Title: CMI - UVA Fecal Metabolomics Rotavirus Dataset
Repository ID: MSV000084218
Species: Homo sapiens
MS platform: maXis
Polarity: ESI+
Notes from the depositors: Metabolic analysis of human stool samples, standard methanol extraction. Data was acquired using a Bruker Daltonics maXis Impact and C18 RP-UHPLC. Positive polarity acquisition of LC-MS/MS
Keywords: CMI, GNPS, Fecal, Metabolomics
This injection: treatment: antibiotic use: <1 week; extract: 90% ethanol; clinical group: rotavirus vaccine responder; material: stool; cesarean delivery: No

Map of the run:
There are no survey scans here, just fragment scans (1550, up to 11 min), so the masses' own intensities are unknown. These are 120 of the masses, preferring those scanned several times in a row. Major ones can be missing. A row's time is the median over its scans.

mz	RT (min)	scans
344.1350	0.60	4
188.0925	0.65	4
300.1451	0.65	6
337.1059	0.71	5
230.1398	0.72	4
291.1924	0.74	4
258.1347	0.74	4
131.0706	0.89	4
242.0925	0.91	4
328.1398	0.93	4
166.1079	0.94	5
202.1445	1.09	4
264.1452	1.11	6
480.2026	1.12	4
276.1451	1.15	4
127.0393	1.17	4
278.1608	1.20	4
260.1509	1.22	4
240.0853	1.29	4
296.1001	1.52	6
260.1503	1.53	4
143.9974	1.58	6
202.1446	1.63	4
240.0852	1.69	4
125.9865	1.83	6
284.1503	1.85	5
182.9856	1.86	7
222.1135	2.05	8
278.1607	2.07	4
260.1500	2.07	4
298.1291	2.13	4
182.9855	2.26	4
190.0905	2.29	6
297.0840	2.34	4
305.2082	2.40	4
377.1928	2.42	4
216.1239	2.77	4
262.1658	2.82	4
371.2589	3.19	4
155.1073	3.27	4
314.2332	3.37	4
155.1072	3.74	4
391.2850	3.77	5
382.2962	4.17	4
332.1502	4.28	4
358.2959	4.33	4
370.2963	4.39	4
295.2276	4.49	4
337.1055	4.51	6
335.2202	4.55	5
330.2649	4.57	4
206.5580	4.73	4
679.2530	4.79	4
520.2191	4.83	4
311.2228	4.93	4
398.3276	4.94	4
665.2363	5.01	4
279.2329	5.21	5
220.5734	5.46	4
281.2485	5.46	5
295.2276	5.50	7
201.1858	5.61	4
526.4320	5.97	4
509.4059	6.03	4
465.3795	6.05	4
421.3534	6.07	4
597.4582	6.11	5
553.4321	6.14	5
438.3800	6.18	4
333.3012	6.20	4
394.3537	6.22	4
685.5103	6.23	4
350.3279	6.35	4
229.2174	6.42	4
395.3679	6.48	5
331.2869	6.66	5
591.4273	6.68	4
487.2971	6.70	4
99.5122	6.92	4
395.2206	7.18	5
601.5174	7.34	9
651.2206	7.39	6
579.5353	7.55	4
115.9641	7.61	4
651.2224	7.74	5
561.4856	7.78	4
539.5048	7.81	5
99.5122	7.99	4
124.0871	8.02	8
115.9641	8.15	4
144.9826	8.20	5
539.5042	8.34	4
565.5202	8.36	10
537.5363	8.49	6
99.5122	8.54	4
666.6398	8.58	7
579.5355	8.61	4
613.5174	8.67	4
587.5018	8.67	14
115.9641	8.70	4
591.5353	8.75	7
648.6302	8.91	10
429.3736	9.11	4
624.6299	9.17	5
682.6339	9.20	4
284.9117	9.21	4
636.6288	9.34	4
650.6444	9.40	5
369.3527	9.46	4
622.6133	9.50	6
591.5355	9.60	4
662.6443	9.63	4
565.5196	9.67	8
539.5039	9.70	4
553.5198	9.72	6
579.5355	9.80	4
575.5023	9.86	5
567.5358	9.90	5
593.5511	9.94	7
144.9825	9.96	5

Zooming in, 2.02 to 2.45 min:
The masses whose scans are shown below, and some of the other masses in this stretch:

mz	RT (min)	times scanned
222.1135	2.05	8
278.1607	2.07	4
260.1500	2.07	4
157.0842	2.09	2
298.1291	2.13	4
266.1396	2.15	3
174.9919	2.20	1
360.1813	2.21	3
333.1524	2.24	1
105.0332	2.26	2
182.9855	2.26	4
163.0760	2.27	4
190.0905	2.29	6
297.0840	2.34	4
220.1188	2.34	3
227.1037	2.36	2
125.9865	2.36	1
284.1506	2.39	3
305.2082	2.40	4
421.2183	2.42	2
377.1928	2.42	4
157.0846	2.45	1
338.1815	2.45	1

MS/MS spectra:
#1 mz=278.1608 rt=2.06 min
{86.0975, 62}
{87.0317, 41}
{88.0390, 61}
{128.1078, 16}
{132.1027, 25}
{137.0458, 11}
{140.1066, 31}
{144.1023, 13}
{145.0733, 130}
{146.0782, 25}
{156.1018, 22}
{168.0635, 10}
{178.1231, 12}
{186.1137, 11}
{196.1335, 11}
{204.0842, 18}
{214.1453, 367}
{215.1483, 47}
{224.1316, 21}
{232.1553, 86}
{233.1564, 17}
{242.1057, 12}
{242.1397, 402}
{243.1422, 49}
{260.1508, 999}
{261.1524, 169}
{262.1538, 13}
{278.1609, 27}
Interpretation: Ion C12H24NO6+, likely [M+H]+ of C12H23NO6; structure open.
Annotated peaks:
  86.0975 = C5H12N+
  88.0390 = C3H6NO2+
  214.1453 = C11H20NO3+ (CH2O2 + H2O lost)
  232.1553 = C11H22NO4+ (CH2O2 lost)
  242.1397 = C12H20NO4+ (2 H2O lost)
  260.1508 = C12H22NO5+ (H2O lost)
  278.1609 = C12H24NO6+ (precursor)

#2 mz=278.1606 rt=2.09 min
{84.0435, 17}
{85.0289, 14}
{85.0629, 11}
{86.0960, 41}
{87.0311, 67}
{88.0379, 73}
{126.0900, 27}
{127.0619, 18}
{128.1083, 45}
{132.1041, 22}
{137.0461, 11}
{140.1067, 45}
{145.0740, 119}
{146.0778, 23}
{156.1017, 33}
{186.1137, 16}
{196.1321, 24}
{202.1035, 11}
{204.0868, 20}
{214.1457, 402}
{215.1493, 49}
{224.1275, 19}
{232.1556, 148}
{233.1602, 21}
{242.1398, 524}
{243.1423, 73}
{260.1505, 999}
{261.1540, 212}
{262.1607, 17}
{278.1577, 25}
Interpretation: Ion C12H24NO6+, likely [M+H]+ of C12H23NO6; structure open.
Annotated peaks:
  86.0960 = C5H12N+
  140.1067 = C8H14NO+
  232.1556 = C11H22NO4+ (CH2O2 lost)
  242.1398 = C12H20NO4+ (2 H2O lost)
  260.1505 = C12H22NO5+ (H2O lost)
  278.1577 = C12H24NO6+ (precursor)

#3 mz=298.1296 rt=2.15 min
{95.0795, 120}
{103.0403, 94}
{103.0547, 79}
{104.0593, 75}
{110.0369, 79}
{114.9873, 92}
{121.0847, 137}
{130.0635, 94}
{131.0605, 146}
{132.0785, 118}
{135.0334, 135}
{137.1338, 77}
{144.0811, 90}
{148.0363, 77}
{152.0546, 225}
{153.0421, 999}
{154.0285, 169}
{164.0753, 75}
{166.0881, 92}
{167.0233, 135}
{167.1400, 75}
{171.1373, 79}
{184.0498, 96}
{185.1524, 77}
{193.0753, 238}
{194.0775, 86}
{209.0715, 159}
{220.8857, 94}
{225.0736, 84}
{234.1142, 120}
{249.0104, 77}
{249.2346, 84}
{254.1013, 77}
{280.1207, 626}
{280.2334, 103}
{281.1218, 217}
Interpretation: Ion formula probably C14H20NO6+. This scan alone may not settle the call.

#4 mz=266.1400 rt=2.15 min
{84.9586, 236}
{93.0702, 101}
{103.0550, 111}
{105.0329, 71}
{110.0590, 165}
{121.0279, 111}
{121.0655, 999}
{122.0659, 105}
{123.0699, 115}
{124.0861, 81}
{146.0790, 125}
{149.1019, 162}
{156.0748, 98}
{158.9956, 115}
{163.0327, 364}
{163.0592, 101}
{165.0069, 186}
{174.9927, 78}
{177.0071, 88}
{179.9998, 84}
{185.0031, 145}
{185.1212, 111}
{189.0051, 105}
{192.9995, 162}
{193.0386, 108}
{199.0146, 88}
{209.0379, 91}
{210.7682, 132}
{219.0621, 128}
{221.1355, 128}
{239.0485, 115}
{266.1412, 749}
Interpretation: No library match. No formula scored well. By mass alone: 121.0655 C8H9O+, 103.0550 C8H7+, 93.0702 C7H9+.

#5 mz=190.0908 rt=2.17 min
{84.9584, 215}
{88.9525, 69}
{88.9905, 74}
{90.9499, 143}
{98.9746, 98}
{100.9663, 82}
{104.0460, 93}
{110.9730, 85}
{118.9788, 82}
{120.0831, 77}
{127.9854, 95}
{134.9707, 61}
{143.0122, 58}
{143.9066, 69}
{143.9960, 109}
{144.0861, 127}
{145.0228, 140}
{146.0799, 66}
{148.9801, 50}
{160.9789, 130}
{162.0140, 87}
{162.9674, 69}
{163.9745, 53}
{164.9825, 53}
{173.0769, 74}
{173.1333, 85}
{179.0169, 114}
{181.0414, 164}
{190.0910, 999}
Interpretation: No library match. No formula scored well. Losses from the precursor: CH2O2 to 144.0861.

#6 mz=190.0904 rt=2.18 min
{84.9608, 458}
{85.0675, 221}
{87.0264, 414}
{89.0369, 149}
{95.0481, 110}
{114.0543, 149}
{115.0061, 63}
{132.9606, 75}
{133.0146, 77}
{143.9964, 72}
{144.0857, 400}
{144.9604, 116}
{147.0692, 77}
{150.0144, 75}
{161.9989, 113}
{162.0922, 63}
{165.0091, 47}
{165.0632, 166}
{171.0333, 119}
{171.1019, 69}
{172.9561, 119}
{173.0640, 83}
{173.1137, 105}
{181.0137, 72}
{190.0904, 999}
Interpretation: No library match. No formula scored well. Losses from the precursor: NH3 to 173.0640, CH2O2 to 144.0857.

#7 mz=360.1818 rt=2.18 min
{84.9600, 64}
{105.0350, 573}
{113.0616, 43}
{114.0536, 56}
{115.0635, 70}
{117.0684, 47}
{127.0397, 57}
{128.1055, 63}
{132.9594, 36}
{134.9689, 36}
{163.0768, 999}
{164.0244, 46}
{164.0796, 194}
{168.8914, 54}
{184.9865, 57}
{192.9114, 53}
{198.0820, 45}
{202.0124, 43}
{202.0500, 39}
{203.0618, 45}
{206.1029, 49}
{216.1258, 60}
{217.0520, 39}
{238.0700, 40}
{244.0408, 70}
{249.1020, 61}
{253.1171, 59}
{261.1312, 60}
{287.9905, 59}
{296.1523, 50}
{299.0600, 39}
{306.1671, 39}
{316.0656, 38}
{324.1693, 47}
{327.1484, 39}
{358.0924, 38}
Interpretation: The ion is C20H26NO5+.

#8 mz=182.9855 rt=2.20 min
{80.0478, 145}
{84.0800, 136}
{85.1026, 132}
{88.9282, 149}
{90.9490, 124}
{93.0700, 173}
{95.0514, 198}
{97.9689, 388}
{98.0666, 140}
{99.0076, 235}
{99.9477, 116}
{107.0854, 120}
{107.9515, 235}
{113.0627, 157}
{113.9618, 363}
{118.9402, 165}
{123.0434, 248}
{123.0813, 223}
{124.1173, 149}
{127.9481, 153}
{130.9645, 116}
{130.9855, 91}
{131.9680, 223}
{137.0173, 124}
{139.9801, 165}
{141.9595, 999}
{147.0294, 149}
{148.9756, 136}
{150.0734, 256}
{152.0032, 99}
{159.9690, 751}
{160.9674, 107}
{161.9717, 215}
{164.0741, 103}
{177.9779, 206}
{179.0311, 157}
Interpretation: Likely inorganic or metal-containing ion. This scan alone may not settle the call.

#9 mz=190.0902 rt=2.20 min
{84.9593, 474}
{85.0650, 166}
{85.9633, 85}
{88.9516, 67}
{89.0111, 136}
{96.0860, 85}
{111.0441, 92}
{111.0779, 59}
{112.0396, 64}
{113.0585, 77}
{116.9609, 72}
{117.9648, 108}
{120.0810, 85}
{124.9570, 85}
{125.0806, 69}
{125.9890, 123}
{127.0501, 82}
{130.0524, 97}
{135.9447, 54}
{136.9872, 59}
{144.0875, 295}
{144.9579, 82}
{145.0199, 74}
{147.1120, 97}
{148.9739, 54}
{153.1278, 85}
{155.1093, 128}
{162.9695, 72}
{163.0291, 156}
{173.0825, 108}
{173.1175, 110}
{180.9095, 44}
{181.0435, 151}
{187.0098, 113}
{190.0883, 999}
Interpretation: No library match. No formula scored well. By mass alone: 85.0650 C5H9O+.

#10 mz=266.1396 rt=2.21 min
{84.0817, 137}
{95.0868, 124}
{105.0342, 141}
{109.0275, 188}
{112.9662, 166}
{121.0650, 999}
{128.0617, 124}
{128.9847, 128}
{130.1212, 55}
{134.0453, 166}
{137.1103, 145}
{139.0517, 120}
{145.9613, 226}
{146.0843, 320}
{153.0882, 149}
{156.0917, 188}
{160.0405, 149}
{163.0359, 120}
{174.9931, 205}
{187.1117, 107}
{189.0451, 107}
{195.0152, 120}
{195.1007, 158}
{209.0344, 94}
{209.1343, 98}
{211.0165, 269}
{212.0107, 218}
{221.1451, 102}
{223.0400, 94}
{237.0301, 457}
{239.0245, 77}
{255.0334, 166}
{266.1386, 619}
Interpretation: Ion formula probably C14H20NO4+. Much of the strong signal is not assigned to this ion.

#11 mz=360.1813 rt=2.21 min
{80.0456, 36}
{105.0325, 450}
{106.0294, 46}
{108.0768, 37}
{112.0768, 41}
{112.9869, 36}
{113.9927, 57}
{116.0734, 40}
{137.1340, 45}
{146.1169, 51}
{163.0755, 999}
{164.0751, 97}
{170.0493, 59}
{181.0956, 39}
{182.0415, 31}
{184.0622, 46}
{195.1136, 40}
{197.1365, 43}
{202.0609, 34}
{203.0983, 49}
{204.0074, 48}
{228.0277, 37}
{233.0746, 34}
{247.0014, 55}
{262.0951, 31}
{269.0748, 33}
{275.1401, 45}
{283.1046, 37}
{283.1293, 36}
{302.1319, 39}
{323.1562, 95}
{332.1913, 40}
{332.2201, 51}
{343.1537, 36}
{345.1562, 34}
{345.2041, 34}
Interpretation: Ion formula probably C20H26NO5+.
Annotated peaks:
  106.0294 = C6H4NO+
  112.0768 = C6H10NO+
  146.1169 = C7H16NO2+
  163.0755 = C10H11O2+

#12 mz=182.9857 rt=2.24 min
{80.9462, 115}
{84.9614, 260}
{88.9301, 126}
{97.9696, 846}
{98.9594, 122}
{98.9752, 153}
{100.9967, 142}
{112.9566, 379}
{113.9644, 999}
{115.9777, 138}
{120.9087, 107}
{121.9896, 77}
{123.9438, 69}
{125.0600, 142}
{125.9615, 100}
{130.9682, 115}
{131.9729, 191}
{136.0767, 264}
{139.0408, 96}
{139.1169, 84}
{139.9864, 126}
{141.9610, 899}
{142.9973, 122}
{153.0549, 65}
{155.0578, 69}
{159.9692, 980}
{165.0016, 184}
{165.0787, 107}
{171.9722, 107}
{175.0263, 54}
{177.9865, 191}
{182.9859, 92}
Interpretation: Likely inorganic or metal-containing ion.

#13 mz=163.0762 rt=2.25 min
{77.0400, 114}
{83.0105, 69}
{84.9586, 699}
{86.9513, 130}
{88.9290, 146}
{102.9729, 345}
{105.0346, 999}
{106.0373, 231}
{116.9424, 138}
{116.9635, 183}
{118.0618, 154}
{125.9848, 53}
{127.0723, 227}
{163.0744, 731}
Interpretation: The ion is C10H11O2+. Much of the strong signal is not assigned to this ion.

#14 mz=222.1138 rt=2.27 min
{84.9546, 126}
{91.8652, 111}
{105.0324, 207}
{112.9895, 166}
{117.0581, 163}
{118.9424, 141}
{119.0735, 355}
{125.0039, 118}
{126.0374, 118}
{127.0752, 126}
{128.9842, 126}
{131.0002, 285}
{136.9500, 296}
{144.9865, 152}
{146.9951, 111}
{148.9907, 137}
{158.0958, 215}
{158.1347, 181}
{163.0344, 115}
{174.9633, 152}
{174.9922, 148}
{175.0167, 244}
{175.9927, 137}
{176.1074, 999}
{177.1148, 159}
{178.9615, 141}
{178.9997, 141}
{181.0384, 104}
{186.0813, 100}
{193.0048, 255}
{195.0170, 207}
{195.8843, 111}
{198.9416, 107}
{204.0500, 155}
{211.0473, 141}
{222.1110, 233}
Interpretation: Ion C12H16NO3+, likely [M+H]+ of C12H15NO3; structure open. Much of the strong signal is not assigned to this ion.

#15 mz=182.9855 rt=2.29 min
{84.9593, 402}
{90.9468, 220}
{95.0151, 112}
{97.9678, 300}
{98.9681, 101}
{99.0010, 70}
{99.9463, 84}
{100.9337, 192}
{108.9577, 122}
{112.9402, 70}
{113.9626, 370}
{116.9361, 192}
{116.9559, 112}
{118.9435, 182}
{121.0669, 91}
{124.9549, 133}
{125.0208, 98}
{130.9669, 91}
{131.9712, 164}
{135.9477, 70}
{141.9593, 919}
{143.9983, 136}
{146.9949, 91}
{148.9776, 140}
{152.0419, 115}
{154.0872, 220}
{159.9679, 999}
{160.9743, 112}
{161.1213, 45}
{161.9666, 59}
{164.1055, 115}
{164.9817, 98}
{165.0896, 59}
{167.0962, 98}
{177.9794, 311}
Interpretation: Likely inorganic or metal-containing ion.

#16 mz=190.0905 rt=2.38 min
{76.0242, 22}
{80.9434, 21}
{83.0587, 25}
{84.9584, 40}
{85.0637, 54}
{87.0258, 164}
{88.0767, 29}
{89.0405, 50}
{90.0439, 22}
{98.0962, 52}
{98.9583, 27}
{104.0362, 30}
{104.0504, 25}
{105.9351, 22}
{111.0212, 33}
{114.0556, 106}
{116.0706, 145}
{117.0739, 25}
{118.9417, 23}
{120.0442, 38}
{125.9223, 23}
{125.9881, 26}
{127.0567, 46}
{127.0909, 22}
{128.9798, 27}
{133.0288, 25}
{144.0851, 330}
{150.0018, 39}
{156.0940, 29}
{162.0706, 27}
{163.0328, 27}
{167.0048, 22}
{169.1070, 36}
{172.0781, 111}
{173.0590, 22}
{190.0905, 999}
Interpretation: Ion C8H16NO2S+, likely [M+H]+ of C8H15NO2S; structure open.
Annotated peaks:
  87.0258 = C4H7S+
  88.0767 = C4H10NO+
  98.0962 = C6H12N+ (C2H4O2S lost)
  104.0504 = C7H6N+
  114.0556 = C5H8NO2+ (C3H8S lost)
  116.0706 = C5H10NO2+ (C3H6S lost)
  144.0851 = C7H14NS+ (CH2O2 lost)
  190.0905 = C8H16NO2S+ (precursor)
Candidates for C8H15NO2S [M+H]+, with the chance of each:
  CC1(C)NC(C(=O)O)C(C)(C)S1 (0.10)
  other (0.90)

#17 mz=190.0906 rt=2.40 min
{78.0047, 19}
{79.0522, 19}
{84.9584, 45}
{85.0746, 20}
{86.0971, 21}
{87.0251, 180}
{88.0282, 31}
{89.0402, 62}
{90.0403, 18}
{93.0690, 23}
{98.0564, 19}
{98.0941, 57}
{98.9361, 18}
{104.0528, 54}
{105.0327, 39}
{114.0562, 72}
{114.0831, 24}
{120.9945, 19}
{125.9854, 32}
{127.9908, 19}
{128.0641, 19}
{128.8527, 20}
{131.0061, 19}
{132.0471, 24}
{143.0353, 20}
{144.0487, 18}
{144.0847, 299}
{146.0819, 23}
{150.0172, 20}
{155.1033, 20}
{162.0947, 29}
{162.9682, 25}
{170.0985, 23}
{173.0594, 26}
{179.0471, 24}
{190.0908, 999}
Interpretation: Ion C8H16NO2S+, likely [M+H]+ of C8H15NO2S; structure open.

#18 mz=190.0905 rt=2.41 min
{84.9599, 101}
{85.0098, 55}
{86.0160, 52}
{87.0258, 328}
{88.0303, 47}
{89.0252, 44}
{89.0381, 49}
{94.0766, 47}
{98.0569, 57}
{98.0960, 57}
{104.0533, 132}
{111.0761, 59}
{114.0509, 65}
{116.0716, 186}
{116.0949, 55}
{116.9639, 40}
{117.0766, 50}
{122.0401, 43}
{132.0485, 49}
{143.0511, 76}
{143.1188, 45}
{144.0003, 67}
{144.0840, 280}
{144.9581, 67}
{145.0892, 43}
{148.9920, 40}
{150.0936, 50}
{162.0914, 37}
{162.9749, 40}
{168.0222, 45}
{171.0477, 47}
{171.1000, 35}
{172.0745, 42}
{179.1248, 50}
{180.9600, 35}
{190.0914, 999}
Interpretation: Ion formula probably C8H16NO2S+.

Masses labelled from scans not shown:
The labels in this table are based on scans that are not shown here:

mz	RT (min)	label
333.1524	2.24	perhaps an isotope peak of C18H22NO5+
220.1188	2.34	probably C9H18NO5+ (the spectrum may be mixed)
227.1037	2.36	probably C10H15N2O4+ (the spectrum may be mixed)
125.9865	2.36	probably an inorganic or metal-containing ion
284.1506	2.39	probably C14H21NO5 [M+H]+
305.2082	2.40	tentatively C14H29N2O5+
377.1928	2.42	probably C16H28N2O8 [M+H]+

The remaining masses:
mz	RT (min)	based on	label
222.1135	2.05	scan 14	probably C12H15NO3 [M+H]+ (the spectrum may be mixed)
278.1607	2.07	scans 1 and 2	probably C12H23NO6 [M+H]+
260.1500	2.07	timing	probably [M+H-H2O]+ of the molecule that gives 278.1607 (C12H23NO6)
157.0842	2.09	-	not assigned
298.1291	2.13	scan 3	tentatively C14H20NO6+
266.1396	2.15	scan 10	tentatively C14H20NO4+ (the spectrum may be mixed)
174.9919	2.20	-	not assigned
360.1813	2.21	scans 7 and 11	probably C20H26NO5+
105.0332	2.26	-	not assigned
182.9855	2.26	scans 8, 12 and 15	probably an inorganic or metal-containing ion
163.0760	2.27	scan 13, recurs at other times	probably C10H11O2+ (the spectrum may be mixed) (perhaps background, or a peak's tail)
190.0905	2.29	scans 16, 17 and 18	probably C8H15NO2S [M+H]+
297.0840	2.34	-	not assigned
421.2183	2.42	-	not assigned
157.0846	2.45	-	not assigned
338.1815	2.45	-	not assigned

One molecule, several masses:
- At 2.07 min, 2 masses probably come from one molecule, C12H23NO6: 278.1607 [M+H]+ and 260.1500 [M+H-H2O]+.